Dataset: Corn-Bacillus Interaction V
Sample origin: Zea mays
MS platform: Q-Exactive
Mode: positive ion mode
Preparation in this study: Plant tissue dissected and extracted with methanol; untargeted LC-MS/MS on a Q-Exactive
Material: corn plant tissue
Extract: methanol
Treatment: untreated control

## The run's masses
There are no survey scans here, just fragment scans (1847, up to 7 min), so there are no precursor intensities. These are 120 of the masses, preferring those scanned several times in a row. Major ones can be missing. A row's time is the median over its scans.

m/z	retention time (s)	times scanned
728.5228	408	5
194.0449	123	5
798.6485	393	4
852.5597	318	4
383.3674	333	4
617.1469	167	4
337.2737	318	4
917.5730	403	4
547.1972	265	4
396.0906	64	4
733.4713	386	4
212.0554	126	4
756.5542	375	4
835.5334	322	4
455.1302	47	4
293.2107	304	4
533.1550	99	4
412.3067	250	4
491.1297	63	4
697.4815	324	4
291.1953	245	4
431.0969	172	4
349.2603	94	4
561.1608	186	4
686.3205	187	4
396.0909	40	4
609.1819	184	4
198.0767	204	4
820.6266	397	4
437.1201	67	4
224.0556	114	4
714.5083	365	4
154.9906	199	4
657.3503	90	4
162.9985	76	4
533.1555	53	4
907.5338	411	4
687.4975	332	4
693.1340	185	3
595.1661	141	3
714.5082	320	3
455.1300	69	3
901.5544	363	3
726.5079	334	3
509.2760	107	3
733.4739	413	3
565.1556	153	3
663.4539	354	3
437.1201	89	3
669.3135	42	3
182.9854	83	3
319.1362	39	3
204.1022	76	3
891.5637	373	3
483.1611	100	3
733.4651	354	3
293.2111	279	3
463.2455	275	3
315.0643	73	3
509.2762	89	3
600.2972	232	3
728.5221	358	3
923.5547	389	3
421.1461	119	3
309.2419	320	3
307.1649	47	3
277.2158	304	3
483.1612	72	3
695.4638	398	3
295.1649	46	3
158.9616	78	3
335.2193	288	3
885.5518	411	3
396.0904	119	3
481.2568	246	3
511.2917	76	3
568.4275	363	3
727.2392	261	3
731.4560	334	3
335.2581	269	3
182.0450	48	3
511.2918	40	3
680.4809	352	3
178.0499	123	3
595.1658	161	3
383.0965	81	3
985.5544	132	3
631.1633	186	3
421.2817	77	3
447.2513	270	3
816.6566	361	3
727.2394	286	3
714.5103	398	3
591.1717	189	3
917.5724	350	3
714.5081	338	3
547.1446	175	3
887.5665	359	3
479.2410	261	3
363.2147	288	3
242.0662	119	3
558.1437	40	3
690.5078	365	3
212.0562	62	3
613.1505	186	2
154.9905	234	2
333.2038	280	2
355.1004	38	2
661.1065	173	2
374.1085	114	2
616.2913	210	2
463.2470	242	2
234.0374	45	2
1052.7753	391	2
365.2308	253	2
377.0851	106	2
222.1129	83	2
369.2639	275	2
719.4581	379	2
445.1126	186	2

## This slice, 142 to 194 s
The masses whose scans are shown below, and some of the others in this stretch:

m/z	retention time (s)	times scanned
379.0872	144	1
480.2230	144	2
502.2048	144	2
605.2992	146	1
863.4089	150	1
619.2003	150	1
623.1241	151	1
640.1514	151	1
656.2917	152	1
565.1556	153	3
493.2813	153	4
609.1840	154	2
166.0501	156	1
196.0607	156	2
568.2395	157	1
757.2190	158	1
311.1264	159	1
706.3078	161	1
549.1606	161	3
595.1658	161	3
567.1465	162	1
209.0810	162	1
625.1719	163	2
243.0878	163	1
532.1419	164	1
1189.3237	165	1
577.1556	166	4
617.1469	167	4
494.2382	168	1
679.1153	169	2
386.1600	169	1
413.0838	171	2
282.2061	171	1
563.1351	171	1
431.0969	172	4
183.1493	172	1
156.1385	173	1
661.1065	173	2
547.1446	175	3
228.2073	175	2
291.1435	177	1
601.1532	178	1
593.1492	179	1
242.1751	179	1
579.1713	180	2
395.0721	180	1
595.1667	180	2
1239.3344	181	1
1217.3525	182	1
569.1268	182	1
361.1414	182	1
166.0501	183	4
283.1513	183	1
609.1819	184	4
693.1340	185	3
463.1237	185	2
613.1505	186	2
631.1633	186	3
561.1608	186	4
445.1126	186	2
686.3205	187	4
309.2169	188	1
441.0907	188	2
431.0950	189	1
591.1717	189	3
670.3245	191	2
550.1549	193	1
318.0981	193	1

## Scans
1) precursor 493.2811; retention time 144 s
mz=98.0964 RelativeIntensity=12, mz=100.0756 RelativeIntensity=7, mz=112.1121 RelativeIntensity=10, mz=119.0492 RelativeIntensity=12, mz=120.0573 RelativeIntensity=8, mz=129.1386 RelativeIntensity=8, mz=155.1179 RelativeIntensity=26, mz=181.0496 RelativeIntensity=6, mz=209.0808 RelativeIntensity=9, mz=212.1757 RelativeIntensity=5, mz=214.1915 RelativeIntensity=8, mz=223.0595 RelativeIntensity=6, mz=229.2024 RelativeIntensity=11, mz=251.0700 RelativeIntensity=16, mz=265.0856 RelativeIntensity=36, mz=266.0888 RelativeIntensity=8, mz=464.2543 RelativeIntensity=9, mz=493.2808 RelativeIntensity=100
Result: [M+H]+ of C28H36N4O4; a weak lead is O=C1C2c3cc(ccc3OC2c2ccc(O)cc2)C2CC(O)=NCCCN1CCCCNCCCN2 or something close to it.
Fragment ions: 98.0964 = C6H12N+; 100.0756 = C5H10NO+; 112.1121 = C7H14N+; 119.0492 = C8H7O+; 120.0573 = C8H8O+•; 129.1386 = C7H17N2+; 155.1179 = C8H15N2O+; 181.0496 = C9H9O4+; 209.0808 = C11H13O4+; 212.1757 = C11H22N3O+; 214.1915 = C11H24N3O+; 223.0595 = C9H9N3O4+•; 229.2024 = C11H25N4O+; 251.0700 = C16H11O3+; 265.0856 = C17H13O3+; 464.2543 = C27H34N3O4+ (CH3N lost); 493.2808 = precursor
Candidates for C28H36N4O4 [M+H]+, with the chance of each: O=C1C2c3cc(ccc3OC2c2ccc(O)cc2)C2CC(O)=NCCCN1CCCCNCCCN2, p=0.35; O=C1CC2NCCCNCCCCN(CCCN1)C(=O)C=Cc1ccc(O)c(c1)Oc1ccc2cc1, p=0.12; O=C1CC2NCCCNCCCCN(CCCN1)C(=O)C1c3c(cccc32)OC1c1ccc(O)cc1, p=0.11; O=C1CC2NCCCCNCCCN(CCCN1)C(=O)C1c3cc2ccc3OC1c1ccc(O)cc1, p=0.06; other, p=0.36

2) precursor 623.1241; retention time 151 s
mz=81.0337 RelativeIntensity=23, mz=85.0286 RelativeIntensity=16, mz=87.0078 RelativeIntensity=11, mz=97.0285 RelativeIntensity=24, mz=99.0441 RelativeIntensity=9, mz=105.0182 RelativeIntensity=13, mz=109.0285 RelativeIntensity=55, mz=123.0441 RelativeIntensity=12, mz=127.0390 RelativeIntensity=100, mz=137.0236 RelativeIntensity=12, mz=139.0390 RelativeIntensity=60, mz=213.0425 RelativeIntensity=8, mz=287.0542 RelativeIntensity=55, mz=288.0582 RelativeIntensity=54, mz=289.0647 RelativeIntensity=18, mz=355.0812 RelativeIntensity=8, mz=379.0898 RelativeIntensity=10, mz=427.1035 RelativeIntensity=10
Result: Tentative composition C27H27O17+.
Fragment ions: 81.0337 = C5H5O+; 85.0286 = C4H5O2+; 87.0078 = C3H3O3+; 97.0285 = C5H5O2+; 99.0441 = C5H7O2+; 105.0182 = C3H5O4+; 109.0285 = C6H5O2+; 123.0441 = C7H7O2+; 127.0390 = C6H7O3+; 137.0236 = C7H5O3+; 139.0390 = C7H7O3+; 287.0542 = C15H11O6+; 355.0812 = C19H15O7+; 427.1035 = C22H19O9+ (C5H8O8 lost)

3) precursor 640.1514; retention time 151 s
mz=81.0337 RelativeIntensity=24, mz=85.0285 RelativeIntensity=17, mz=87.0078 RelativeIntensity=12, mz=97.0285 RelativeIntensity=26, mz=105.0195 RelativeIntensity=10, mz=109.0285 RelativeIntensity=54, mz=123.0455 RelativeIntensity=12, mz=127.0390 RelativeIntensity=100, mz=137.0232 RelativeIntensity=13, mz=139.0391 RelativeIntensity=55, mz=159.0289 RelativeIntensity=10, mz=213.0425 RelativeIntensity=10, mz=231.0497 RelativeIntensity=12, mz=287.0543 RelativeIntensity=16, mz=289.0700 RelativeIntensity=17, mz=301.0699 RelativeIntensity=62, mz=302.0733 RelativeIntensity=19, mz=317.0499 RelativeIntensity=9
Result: Tentative composition C27H30NO17+.
Fragment ions: 81.0337 = C5H5O+; 85.0285 = C4H5O2+; 87.0078 = C3H3O3+; 97.0285 = C5H5O2+; 109.0285 = C6H5O2+; 127.0390 = C6H7O3+; 137.0232 = C7H5O3+; 139.0391 = C7H7O3+; 159.0289 = C6H7O5+; 231.0497 = C9H11O7+; 287.0543 = C15H11O6+; 289.0700 = C15H13O6+; 301.0699 = C16H13O6+; 317.0499 = C12H13O10+

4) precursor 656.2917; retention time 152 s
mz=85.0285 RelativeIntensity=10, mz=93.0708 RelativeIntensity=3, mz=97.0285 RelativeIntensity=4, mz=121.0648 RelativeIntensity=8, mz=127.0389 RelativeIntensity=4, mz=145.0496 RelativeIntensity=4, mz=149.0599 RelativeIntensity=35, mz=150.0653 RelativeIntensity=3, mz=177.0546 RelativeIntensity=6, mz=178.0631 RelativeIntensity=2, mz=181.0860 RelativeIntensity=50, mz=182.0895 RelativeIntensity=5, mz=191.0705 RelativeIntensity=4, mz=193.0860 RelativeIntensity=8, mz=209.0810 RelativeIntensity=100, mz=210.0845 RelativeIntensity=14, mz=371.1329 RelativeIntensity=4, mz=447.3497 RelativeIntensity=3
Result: Ion C31H46NO14+, likely [M+NH4]+ of C31H42O14; structure open.
Fragment ions: 85.0285 = C4H5O2+; 97.0285 = C5H5O2+; 121.0648 = C8H9O+; 127.0389 = C6H7O3+; 145.0496 = C6H9O4+; 149.0599 = C9H9O2+; 177.0546 = C10H9O3+; 181.0860 = C10H13O3+; 193.0860 = C11H13O3+; 209.0810 = C11H13O4+; 371.1329 = C17H23O9+

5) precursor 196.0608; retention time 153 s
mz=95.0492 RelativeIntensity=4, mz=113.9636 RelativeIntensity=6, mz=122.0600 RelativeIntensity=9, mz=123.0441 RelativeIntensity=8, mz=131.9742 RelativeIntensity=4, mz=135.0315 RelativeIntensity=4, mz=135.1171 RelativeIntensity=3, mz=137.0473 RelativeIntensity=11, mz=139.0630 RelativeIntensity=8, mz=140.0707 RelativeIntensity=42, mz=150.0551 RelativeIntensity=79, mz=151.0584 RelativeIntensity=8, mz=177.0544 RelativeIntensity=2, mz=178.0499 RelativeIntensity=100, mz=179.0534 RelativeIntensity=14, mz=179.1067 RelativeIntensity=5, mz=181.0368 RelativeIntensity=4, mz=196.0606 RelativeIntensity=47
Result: [M+H]+ of C9H9NO4; best candidate, uncertain: 2-Hydroxy-7-methoxy-2H-1,4-benzoxazin-3(4H)-one, COc1ccc2c(c1)OC(O)C(=O)N2.
Fragment ions: 95.0492 = C6H7O+ (C3H3NO3 lost); 122.0600 = C7H8NO+ (C2H2O3 lost); 123.0441 = C7H7O2+ (C2H3NO2 lost); 137.0473 = C7H7NO2+•; 140.0707 = C7H10NO2+ (C2O2 lost); 150.0551 = C8H8NO2+ (CH2O2 lost); 178.0499 = C9H8NO3+ (H2O lost); 196.0606 = precursor
Candidates for C9H9NO4 [M+H]+, with the chance of each: 2-Hydroxy-7-methoxy-2H-1,4-benzoxazin-3(4H)-one, COc1ccc2c(c1)OC(O)C(=O)N2, p=0.53; other, p=0.47

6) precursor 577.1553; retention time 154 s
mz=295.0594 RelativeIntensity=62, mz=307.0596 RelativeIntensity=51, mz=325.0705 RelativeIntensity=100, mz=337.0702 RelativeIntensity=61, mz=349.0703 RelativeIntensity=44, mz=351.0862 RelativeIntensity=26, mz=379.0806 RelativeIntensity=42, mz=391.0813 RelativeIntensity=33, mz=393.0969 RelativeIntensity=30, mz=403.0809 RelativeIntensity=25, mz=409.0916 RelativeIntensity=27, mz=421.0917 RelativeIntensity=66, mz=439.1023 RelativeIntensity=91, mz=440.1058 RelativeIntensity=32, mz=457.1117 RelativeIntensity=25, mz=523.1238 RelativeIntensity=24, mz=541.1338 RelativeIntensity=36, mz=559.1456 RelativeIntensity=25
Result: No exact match. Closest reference: 5,7-dihydroxy-3-(4-hydroxyphenyl)-6,8-bis[3,4,5-trihydroxy-6-(hydroxymethyl)oxan-2-yl]chromen-4-one, O=c1c(-c2ccc(O)cc2)coc2c(C3OC(CO)C(O)C(O)C3O)c(O)c(C3OC(CO)C(O)C(O)C3O)c(O)c12 ([M+H]+ 595.1657), shifted by -18.0106 (-H2O). Ion formula C27H29O14+. Reads as water lost: an anhydro form, or an in-source dehydration ion of the same compound. The link is tentative.
Fragment ions: 295.0594 = C17H11O5+; 307.0596 = C18H11O5+; 325.0705 = C18H13O6+; 337.0702 = C19H13O6+; 349.0703 = C20H13O6+; 351.0862 = C20H15O6+; 379.0806 = C21H15O7+ (C6H14O7 lost); 409.0916 = C22H17O8+ (C5H12O6 lost); 439.1023 = C23H19O9+ (C4H10O5 lost); 457.1117 = C23H21O10+ (C4H8O4 lost); 523.1238 = C27H23O11+ (3 H2O lost); 541.1338 = C27H25O12+ (2 H2O lost); 559.1456 = C27H27O13+ (H2O lost)

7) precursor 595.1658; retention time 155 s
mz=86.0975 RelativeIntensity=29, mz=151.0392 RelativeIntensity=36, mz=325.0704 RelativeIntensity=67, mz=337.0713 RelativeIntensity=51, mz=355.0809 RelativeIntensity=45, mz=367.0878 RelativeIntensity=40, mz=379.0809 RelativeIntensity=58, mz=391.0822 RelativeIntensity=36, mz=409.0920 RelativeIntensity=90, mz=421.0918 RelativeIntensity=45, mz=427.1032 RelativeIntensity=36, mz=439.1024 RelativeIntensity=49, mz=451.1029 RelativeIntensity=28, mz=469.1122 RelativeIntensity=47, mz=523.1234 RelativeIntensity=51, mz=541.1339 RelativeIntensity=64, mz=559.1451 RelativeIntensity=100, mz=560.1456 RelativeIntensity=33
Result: Neutral losses: 2 H2O to 559.1451, 3 H2O to 541.1339. No confident formula. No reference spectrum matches.

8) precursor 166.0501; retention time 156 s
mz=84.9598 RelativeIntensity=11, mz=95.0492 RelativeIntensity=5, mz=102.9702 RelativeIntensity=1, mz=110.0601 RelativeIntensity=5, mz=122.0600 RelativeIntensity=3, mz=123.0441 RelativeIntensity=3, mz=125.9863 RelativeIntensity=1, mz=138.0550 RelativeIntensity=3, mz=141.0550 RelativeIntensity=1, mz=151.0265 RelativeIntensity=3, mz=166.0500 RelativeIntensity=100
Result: Likely Coixol, COc1ccc2nc(O)oc2c1 (C8H7NO3, [M+H]+).
Fragment ions: 95.0492 = C6H7O+ (C2HNO2 lost); 110.0601 = C6H8NO+ (C2O2 lost); 122.0600 = C7H8NO+ (CO2 lost); 123.0441 = C7H7O2+ (HNCO lost); 138.0550 = C7H8NO2+ (CO lost); 151.0265 = C7H5NO3+•; 166.0500 = precursor
Candidates for C8H7NO3 [M+H]+, with the chance of each: Coixol, COc1ccc2nc(O)oc2c1, p=0.78; 5-methoxy-3H-1,3-benzoxazol-2-one, COc1ccc2oc(=O)[nH]c2c1, p=0.05; other, p=0.17

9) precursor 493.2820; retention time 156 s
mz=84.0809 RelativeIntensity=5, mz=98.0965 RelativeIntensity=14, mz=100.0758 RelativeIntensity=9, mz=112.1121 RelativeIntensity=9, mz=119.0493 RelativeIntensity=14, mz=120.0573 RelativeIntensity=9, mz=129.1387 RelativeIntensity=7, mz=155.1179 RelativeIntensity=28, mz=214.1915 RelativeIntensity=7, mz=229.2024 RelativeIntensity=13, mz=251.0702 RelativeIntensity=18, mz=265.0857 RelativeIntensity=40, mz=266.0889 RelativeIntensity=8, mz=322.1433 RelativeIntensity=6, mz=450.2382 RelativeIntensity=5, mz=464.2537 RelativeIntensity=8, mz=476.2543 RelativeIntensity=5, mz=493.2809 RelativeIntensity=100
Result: [M+H]+ of C28H36N4O4; a weak lead is O=C1C2c3cc(ccc3OC2c2ccc(O)cc2)C2CC(O)=NCCCN1CCCCNCCCN2 or something close to it. Class: 2-arylbenzofuran flavonoids.
Fragment ions: 84.0809 = C5H10N+; 98.0965 = C6H12N+; 100.0758 = C5H10NO+; 112.1121 = C7H14N+; 119.0493 = C8H7O+; 120.0573 = C8H8O+•; 129.1387 = C7H17N2+; 155.1179 = C8H15N2O+; 214.1915 = C11H24N3O+; 229.2024 = C11H25N4O+; 251.0702 = C16H11O3+; 265.0857 = C17H13O3+; 322.1433 = C20H20NO3+ (C8H17N3O lost); 450.2382 = C26H32N3O4+ (C2H5N lost); 464.2537 = C27H34N3O4+ (CH3N lost); 476.2543 = C28H34N3O4+ (NH3 lost); 493.2809 = precursor
Candidates for C28H36N4O4 [M+H]+, with the chance of each: O=C1C2c3cc(ccc3OC2c2ccc(O)cc2)C2CC(O)=NCCCN1CCCCNCCCN2, p=0.35; O=C1CC2NCCCNCCCCN(CCCN1)C(=O)C=Cc1ccc(O)c(c1)Oc1ccc2cc1, p=0.12; O=C1CC2NCCCNCCCCN(CCCN1)C(=O)C1c3c(cccc32)OC1c1ccc(O)cc1, p=0.11; O=C1CC2NCCCCNCCCN(CCCN1)C(=O)C1c3cc2ccc3OC1c1ccc(O)cc1, p=0.06; other, p=0.36

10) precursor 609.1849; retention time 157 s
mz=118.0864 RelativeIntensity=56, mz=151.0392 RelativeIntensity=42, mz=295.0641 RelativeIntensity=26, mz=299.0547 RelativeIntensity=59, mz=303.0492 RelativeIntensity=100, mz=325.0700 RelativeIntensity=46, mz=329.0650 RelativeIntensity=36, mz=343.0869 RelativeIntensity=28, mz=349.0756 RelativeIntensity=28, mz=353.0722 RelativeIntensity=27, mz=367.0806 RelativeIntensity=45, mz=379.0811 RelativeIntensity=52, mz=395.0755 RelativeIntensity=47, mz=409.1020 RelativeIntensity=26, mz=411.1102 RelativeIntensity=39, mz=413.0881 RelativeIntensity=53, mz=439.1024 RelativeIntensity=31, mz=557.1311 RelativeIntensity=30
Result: Ion C28H33O15+, likely [M+H]+ of C28H32O15; structure open. A better scan would help confirm this.
Fragment ions: 151.0392 = C8H7O3+; 299.0547 = C16H11O6+; 303.0492 = C15H11O7+; 325.0700 = C18H13O6+; 329.0650 = C17H13O7+; 343.0869 = C11H19O12+; 349.0756 = C13H17O11+; 353.0722 = C12H17O12+; 367.0806 = C20H15O7+; 413.0881 = C21H17O9+ (C7H16O6 lost); 557.1311 = C27H25O13+

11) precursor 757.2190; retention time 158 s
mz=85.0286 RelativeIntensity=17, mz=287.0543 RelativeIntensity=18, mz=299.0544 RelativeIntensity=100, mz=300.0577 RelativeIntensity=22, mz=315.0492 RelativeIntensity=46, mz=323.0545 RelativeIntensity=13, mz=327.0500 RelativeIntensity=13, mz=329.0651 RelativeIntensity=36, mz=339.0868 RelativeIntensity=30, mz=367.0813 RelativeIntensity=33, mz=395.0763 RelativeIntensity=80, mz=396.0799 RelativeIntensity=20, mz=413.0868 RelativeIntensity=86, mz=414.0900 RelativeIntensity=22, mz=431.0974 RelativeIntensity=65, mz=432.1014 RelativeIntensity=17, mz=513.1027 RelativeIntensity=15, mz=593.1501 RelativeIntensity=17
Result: Composition C33H41O20+; not identified further.
Fragment ions: 85.0286 = C4H5O2+; 287.0543 = C15H11O6+; 299.0544 = C16H11O6+; 315.0492 = C16H11O7+; 323.0545 = C18H11O6+; 327.0500 = C17H11O7+; 329.0651 = C17H13O7+; 339.0868 = C19H15O6+; 367.0813 = C20H15O7+; 395.0763 = C21H15O8+; 413.0868 = C21H17O9+; 431.0974 = C21H19O10+; 593.1501 = C27H29O15+ (C6H12O5 lost)

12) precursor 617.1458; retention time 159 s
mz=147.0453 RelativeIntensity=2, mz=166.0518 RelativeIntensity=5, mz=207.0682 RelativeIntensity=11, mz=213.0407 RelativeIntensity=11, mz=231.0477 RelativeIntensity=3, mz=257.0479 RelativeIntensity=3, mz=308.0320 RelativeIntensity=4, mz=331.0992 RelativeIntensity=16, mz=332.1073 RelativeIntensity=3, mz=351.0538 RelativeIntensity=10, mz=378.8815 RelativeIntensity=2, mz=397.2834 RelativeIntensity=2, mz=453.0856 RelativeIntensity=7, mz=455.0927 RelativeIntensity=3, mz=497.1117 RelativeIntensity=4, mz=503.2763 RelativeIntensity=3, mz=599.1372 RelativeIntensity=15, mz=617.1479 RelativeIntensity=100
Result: [M+Na]+ of C27H30O15; a weak lead is kaempferol-3-O-rutinoside, CC1OC(OCC2OC(Oc3c(-c4ccc(O)cc4)oc4cc(O)cc(O)c4c3=O)C(O)C(O)C2O)C(O)C(O)C1O or something close to it. Class: Flavonoids. A better scan would help confirm this.
Fragment ions: 231.0477 = C7H12NaO7+; 331.0992 = C12H20NaO9+; 351.0538 = C10H16NaO12+; 453.0856 = C14H22NaO15+ (C13H8 lost); 599.1372 = C27H28NaO14+ (H2O lost); 617.1479 = precursor
Candidates for C27H30O15 [M+Na]+, with the chance of each: kaempferol-3-O-rutinoside, CC1OC(OCC2OC(Oc3c(-c4ccc(O)cc4)oc4cc(O)cc(O)c4c3=O)C(O)C(O)C2O)C(O)C(O)C1O, p=0.31; CC1OC(OC2C(Oc3c(-c4ccc(O)c(O)c4)oc4cccc(O)c4c3=O)OC(CO)C(O)C2O)C(O)C(O)C1O, p=0.06; Datiscetin-3-O-rutinoside, CC1OC(OCC2OC(Oc3c(-c4ccccc4O)oc4cc(O)cc(O)c4c3=O)C(O)C(O)C2O)C(O)C(O)C1O, p=0.04; CC1OC(OCC2OC(Oc3c(-c4ccc(O)c(O)c4)oc4cccc(O)c4c3=O)C(O)C(O)C2O)C(O)C(O)C1O, p=0.03; Kaempferol-7-O-neohesperidoside, CC1OC(OC2C(Oc3c(-c4ccc(O)cc4)oc4cc(O)cc(O)c4c3=O)OC(CO)C(O)C2O)C(O)C(O)C1O, p=0.03; other, p=0.53

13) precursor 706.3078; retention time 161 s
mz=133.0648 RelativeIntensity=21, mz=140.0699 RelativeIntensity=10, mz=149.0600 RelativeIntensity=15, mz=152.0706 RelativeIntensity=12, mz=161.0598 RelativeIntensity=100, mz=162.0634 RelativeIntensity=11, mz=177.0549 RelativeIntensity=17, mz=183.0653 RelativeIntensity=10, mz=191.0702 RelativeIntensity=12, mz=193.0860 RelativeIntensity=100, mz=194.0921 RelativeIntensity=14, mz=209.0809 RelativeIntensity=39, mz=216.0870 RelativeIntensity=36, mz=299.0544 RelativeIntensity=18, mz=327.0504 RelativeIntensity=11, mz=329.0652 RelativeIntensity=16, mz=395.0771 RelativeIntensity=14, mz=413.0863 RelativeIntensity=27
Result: Composition C35H48NO14+; not identified further.
Fragment ions: 133.0648 = C9H9O+; 149.0600 = C9H9O2+; 152.0706 = C8H10NO2+; 161.0598 = C10H9O2+; 177.0549 = C10H9O3+; 183.0653 = C9H11O4+; 191.0702 = C11H11O3+; 193.0860 = C11H13O3+; 209.0809 = C11H13O4+; 216.0870 = C9H14NO5+; 299.0544 = C16H11O6+; 327.0504 = C17H11O7+; 329.0652 = C17H13O7+; 413.0863 = C21H17O9+

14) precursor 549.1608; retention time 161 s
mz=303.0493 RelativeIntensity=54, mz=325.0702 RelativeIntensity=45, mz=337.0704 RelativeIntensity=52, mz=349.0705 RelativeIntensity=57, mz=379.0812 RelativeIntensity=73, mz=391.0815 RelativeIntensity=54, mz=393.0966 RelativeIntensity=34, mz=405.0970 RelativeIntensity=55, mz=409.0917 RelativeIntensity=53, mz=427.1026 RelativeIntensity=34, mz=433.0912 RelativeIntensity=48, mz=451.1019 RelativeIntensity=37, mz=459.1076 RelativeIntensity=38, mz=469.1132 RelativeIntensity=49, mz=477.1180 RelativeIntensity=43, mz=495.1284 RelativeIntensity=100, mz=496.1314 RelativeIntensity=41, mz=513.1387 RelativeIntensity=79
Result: [M+H]+ of C26H28O13; probably Chrysin 6-C-arabinoside 8-C-glucoside, O=c1cc(-c2ccccc2)oc2c(C3OC(CO)C(O)C(O)C3O)c(O)c(C3OCC(O)C(O)C3O)c(O)c12 or a near isomer. Class: Flavonoids.
Fragment ions: 303.0493 = C15H11O7+; 325.0702 = C18H13O6+; 337.0704 = C19H13O6+; 405.0970 = C23H17O7+; 427.1026 = C22H19O9+ (C4H10O4 lost); 433.0912 = C24H17O8+; 451.1019 = C24H19O9+; 459.1076 = C26H19O8+; 469.1132 = C24H21O10+; 477.1180 = C26H21O9+; 495.1284 = C26H23O10+ (3 H2O lost); 513.1387 = C26H25O11+ (2 H2O lost)

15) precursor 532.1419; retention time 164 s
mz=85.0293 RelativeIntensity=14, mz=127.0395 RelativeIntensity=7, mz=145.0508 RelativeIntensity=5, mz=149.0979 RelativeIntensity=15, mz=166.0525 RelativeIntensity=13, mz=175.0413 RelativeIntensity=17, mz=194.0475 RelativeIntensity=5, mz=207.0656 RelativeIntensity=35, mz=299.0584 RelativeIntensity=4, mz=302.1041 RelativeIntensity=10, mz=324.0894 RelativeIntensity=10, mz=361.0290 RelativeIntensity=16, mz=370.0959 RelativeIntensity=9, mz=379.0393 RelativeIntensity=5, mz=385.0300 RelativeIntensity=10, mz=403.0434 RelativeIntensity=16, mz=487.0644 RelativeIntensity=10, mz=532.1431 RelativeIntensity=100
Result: Tentative composition C23H27NNaO12+. This ion alone may not settle the call.
Fragment ions: 85.0293 = C4H5O2+; 127.0395 = C6H7O3+; 145.0508 = C7H8NNaO+•; 207.0656 = C11H11O4+; 299.0584 = C7H16NaO11+; 324.0894 = C9H19NNaO10+; 361.0290 = C12H11NO12+•; 532.1431 = precursor

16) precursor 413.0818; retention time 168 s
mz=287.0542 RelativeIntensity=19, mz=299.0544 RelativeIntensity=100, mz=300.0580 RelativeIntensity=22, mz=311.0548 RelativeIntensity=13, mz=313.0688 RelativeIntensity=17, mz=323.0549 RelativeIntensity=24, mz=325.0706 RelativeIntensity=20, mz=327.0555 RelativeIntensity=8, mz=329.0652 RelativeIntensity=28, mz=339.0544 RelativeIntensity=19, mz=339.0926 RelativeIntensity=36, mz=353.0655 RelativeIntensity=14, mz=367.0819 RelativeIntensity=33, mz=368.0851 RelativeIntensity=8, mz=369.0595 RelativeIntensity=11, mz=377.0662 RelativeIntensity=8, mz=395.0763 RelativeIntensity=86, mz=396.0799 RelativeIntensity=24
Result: Probably not a sample metabolite as such: iron adduct ion, FeC13H27NO8S+.

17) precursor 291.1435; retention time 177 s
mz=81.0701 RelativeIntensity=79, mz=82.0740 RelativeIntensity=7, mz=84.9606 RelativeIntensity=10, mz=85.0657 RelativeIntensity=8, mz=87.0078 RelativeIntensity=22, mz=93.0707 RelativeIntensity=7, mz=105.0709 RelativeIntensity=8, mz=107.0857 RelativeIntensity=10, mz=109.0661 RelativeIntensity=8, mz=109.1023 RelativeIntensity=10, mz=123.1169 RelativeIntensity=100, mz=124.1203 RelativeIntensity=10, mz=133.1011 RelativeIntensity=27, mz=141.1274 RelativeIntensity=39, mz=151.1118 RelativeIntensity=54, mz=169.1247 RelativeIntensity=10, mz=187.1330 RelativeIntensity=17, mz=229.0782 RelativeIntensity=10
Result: Ion C13H23O7+, likely [M+H]+ of C13H22O7; structure open.
Fragment ions: 81.0701 = C6H9+; 85.0657 = C5H9O+; 87.0078 = C3H3O3+; 93.0707 = C7H9+ (C6H14O7 lost); 105.0709 = C8H9+; 107.0857 = C8H11+ (C5H12O7 lost); 123.1169 = C9H15+ (C4H8O7 lost); 133.1011 = C10H13+; 141.1274 = C9H17O+ (C4H6O6 lost); 151.1118 = C10H15O+ (C3H8O6 lost); 187.1330 = C10H19O3+ (C3H4O4 lost)

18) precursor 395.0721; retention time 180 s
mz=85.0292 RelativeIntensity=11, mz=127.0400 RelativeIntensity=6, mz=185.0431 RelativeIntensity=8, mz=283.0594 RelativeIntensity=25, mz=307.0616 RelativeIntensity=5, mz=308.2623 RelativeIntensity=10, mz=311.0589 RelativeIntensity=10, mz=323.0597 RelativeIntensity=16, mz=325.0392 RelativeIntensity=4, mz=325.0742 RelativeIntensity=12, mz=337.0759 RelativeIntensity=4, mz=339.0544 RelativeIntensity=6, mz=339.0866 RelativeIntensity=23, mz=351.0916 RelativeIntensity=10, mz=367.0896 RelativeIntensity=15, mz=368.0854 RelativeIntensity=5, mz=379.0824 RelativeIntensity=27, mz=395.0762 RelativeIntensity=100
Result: Low-mass fragments fit 85.0292 C4H5O2+. No confident formula. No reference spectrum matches.

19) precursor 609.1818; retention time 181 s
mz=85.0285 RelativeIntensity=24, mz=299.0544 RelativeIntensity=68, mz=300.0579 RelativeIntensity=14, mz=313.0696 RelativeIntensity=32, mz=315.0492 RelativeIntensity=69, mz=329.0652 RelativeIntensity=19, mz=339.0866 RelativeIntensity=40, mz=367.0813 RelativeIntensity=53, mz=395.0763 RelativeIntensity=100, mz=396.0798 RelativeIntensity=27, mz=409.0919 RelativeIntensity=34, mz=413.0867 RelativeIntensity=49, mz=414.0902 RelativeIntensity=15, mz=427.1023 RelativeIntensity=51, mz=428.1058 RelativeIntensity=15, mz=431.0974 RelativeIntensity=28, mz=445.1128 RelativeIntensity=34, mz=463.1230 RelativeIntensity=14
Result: Composition C28H33O15+; not identified further. Class: Flavonoids.
Fragment ions: 85.0285 = C4H5O2+; 299.0544 = C16H11O6+; 313.0696 = C17H13O6+; 315.0492 = C16H11O7+; 329.0652 = C17H13O7+; 339.0866 = C19H15O6+; 367.0813 = C20H15O7+; 413.0867 = C21H17O9+ (C7H16O6 lost); 427.1023 = C22H19O9+ (C6H14O6 lost); 431.0974 = C21H19O10+ (C7H14O5 lost); 445.1128 = C22H21O10+ (C6H12O5 lost); 463.1230 = C22H23O11+ (C6H10O4 lost)

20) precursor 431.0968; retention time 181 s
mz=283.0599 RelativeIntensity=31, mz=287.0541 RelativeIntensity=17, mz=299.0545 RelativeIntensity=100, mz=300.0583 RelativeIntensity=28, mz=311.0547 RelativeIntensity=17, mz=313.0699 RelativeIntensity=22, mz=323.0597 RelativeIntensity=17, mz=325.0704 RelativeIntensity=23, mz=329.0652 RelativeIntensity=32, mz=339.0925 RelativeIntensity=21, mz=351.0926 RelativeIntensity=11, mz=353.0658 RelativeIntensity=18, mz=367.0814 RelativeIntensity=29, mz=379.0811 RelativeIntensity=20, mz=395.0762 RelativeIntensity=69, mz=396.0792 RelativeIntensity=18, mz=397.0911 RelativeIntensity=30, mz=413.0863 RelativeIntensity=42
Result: Ion C21H19O10+, likely [M+H]+ of C21H18O10; structure open. Class: Flavonoids.
Fragment ions: 283.0599 = C16H11O5+ (C5H8O5 lost); 287.0541 = C15H11O6+ (C6H8O4 lost); 299.0545 = C16H11O6+ (C5H8O4 lost); 311.0547 = C17H11O6+ (C4H8O4 lost); 313.0699 = C17H13O6+ (C4H6O4 lost); 325.0704 = C18H13O6+ (C3H6O4 lost); 329.0652 = C17H13O7+ (C4H6O3 lost); 353.0658 = C19H13O7+ (C2H6O3 lost); 367.0814 = C20H15O7+ (CH2O2 + H2O lost); 395.0762 = C21H15O8+ (2 H2O lost); 413.0863 = C21H17O9+ (H2O lost)
Candidates for C21H18O10 [M+H]+, with the chance of each: Derhamnosylmaysin, CC1OC(c2c(O)cc3oc(-c4ccc(O)c(O)c4)cc(=O)c3c2O)C(O)C(O)C1=O, p=0.12; other, p=0.88

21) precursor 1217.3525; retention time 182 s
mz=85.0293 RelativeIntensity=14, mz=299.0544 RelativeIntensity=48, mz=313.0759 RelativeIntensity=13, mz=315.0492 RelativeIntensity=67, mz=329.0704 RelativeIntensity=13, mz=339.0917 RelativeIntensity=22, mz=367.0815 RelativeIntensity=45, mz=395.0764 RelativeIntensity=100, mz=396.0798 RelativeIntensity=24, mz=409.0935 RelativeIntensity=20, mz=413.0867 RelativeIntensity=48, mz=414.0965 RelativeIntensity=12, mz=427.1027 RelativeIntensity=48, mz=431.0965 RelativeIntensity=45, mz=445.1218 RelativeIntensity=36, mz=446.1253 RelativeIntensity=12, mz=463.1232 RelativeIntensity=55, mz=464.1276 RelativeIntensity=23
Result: Composition C56H65O30+; not identified further.
Fragment ions: 85.0293 = C4H5O2+; 299.0544 = C16H11O6+; 313.0759 = C10H17O11+; 315.0492 = C16H11O7+; 329.0704 = C10H17O12+; 339.0917 = C12H19O11+; 367.0815 = C20H15O7+; 395.0764 = C21H15O8+; 409.0935 = C22H17O8+; 413.0867 = C21H17O9+; 414.0965 = C21H18O9+•; 427.1027 = C22H19O9+; 431.0965 = C21H19O10+; 445.1218 = C33H17O2+; 463.1232 = C22H23O11+

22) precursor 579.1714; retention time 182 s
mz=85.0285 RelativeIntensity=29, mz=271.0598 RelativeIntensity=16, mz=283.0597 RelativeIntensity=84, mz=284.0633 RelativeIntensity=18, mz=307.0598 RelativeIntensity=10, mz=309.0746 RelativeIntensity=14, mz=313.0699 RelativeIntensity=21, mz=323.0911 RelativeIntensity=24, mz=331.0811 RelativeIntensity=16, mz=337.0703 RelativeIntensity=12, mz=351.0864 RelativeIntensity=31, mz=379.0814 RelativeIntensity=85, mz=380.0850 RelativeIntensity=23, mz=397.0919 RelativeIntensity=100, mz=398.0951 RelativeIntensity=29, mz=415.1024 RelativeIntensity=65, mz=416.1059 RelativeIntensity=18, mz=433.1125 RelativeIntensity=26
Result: [M+H]+ of C27H30O14; probably isovitexin 2''-O-rhamnoside, CC1OC(OC2C(c3c(O)cc4oc(-c5ccc(O)cc5)cc(=O)c4c3O)OC(CO)C(O)C2O)C(O)C(O)C1O or a near isomer.
Fragment ions: 85.0285 = C4H5O2+; 271.0598 = C15H11O5+; 283.0597 = C16H11O5+; 307.0598 = C18H11O5+; 309.0746 = C18H13O5+; 313.0699 = C17H13O6+; 323.0911 = C19H15O5+; 331.0811 = C17H15O7+; 337.0703 = C19H13O6+; 351.0864 = C20H15O6+; 397.0919 = C21H17O8+ (C6H14O6 lost); 415.1024 = C21H19O9+ (C6H12O5 lost); 433.1125 = C21H21O10+ (C6H10O4 lost)

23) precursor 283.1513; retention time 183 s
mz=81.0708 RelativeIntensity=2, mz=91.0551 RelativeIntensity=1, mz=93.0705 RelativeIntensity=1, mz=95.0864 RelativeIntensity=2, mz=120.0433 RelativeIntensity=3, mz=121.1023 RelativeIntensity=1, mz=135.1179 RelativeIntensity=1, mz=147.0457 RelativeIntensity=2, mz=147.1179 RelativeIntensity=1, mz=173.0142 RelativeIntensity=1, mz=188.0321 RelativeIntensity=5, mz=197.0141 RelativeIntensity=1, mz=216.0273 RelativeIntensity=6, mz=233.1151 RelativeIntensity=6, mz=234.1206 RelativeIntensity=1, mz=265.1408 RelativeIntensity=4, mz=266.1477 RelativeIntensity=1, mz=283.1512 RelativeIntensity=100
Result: Tentative composition C13H24NaO5+.

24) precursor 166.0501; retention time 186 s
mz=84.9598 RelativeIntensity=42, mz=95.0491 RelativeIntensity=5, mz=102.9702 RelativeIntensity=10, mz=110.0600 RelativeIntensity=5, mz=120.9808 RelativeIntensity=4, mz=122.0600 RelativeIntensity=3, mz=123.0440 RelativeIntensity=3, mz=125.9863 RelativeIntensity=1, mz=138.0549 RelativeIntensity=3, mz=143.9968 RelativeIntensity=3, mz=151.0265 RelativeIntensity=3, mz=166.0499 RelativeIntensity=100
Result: Probably not a sample metabolite as such: calcium adduct ion, CaC2H12N3O3+.

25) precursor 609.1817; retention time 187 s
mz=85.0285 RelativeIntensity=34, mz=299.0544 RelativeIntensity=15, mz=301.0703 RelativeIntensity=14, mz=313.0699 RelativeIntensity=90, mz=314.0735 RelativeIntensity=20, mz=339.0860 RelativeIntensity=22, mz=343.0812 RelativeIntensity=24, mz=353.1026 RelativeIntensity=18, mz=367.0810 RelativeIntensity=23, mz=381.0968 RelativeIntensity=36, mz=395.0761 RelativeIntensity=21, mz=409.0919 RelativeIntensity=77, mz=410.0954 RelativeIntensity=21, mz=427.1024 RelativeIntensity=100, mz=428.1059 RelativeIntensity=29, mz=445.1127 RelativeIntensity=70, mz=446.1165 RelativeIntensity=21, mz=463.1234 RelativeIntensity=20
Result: [M+H]+ of C28H32O15; a weak lead is COc1cc2oc(-c3ccc(O)c(O)c3)cc(=O)c2c(O)c1C1OC(CO)C(O)C(O)C1OC1OC(C)C(O)C(O)C1O or something close to it. Class: Flavonoids.
Fragment ions: 85.0285 = C4H5O2+; 299.0544 = C16H11O6+; 301.0703 = C16H13O6+; 313.0699 = C17H13O6+; 339.0860 = C19H15O6+; 343.0812 = C18H15O7+; 353.1026 = C20H17O6+; 367.0810 = C20H15O7+; 381.0968 = C21H17O7+; 427.1024 = C22H19O9+ (C6H14O6 lost); 445.1127 = C22H21O10+ (C6H12O5 lost); 463.1234 = C22H23O11+ (C6H10O4 lost)

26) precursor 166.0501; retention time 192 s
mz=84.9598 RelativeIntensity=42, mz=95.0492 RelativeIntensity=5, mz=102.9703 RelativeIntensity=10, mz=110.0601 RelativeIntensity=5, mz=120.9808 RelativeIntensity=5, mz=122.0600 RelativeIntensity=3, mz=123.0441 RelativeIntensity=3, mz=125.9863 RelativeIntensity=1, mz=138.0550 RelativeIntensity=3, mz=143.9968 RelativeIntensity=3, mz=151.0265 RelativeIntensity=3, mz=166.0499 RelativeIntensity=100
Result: Probably not a sample metabolite as such: calcium adduct ion, CaC2H12N3O3+.

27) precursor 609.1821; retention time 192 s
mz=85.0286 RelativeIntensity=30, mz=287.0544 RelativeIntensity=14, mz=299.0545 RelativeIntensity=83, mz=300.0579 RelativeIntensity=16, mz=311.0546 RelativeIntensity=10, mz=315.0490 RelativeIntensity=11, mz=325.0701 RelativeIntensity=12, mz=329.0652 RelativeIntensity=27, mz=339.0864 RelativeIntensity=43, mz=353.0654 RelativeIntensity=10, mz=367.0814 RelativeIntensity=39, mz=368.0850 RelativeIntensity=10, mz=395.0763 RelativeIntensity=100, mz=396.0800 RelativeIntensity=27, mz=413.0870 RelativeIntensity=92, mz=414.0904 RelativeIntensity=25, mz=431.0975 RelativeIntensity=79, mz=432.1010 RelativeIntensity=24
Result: Ion C28H33O15+, likely [M+H]+ of C28H32O15; structure open.
Fragment ions: 85.0286 = C4H5O2+; 287.0544 = C15H11O6+; 299.0545 = C16H11O6+; 311.0546 = C17H11O6+; 315.0490 = C16H11O7+; 325.0701 = C18H13O6+; 329.0652 = C17H13O7+; 339.0864 = C19H15O6+; 353.0654 = C19H13O7+; 367.0814 = C20H15O7+; 413.0870 = C21H17O9+ (C7H16O6 lost); 431.0975 = C21H19O10+ (C7H14O5 lost)

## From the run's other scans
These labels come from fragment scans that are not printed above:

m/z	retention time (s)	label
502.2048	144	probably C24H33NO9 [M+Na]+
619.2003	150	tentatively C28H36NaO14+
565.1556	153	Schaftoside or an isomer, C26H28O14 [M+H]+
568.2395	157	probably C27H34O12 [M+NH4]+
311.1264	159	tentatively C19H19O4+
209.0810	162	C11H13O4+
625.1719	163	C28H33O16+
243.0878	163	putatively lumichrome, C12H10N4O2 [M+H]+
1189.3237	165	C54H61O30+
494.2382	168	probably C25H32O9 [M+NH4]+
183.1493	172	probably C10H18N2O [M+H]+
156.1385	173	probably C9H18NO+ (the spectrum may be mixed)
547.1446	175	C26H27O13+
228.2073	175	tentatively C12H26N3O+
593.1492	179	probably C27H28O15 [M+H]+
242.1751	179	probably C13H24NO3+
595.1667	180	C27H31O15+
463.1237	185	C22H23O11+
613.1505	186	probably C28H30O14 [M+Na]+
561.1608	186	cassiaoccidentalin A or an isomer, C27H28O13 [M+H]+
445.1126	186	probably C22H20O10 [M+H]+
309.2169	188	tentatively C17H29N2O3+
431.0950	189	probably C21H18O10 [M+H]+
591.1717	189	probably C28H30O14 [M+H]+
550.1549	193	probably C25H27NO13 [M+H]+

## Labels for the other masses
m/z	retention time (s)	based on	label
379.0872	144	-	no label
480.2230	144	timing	probably [M+H]+ of the molecule that gives 502.2048 (C24H33NO9)
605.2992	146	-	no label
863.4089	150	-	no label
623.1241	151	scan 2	tentatively C27H27O17+
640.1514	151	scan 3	tentatively C27H30NO17+
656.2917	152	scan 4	probably C31H42O14 [M+NH4]+
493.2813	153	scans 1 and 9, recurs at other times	tentatively O=C1C2c3cc(ccc3OC2c2ccc(O)cc2)C2CC(O)=NCCCN1CCCCNCCCN2 or an isomer, C28H36N4O4 [M+H]+ (perhaps background, or a peak's tail)
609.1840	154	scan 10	probably C28H32O15 [M+H]+
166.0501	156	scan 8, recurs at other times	likely Coixol, C8H7NO3 [M+H]+ (perhaps background, or a peak's tail)
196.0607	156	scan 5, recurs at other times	tentatively 2-Hydroxy-7-methoxy-2H-1,4-benzoxazin-3(4H)-one, C9H9NO4 [M+H]+ (perhaps background, or a peak's tail)
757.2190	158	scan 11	C33H41O20+
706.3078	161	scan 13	C35H48NO14+
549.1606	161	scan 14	likely Chrysin 6-C-arabinoside 8-C-glucoside or an isomer, C26H28O13 [M+H]+
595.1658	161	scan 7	no label
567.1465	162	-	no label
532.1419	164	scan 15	tentatively C23H27NNaO12+
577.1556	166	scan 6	C27H29O14+
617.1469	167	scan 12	tentatively kaempferol-3-O-rutinoside or an isomer, C27H30O15 [M+Na]+
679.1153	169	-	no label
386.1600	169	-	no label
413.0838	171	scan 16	probably an iron adduct ion
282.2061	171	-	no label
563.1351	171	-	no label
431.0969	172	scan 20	probably C21H18O10 [M+H]+
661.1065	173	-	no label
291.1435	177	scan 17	probably C13H22O7 [M+H]+
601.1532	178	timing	probably [M+Na]+ of the molecule that gives 579.1713 (likely isovitexin 2''-O-rhamnoside or an isomer)
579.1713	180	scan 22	likely isovitexin 2''-O-rhamnoside or an isomer, C27H30O14 [M+H]+
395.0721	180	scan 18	no label
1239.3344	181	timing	probably [2M+Na]+ of the molecule that gives 609.1819 (C28H32O15)
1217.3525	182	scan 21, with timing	probably [2M+H]+ of the molecule that gives 609.1819 (C28H32O15)
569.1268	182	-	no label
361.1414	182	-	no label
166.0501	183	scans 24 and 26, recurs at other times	probably a calcium adduct ion (perhaps background, or a peak's tail)
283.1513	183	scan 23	tentatively C13H24NaO5+
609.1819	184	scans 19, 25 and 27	tentatively COc1cc2oc(-c3ccc(O)c(O)c3)cc(=O)c2c(O)c1C1OC(CO)C(O)C(O)C1OC1OC(C)C(O)C(O)C1O or an isomer, C28H32O15 [M+H]+
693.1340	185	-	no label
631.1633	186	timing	probably [M+Na]+ of the molecule that gives 609.1819 (C28H32O15)
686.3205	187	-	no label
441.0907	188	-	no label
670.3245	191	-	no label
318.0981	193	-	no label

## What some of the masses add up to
- At 144 s, 2 masses probably come from one molecule, C24H33NO9: 502.2048 [M+Na]+ and 480.2230 [M+H]+.
- At 180 s, 2 masses probably come from one molecule, likely isovitexin 2''-O-rhamnoside or an isomer (C27H30O14): 579.1713 [M+H]+ and 601.1532 [M+Na]+.
- At 184 s, 4 masses probably come from one molecule, tentatively COc1cc2oc(-c3ccc(O)c(O)c3)cc(=O)c2c(O)c1C1OC(CO)C(O)C(O)C1OC1OC(C)C(O)C(O)C1O or an isomer (C28H32O15): 609.1819 [M+H]+, 631.1633 [M+Na]+, 1217.3525 [2M+H]+ and 1239.3344 [2M+Na]+.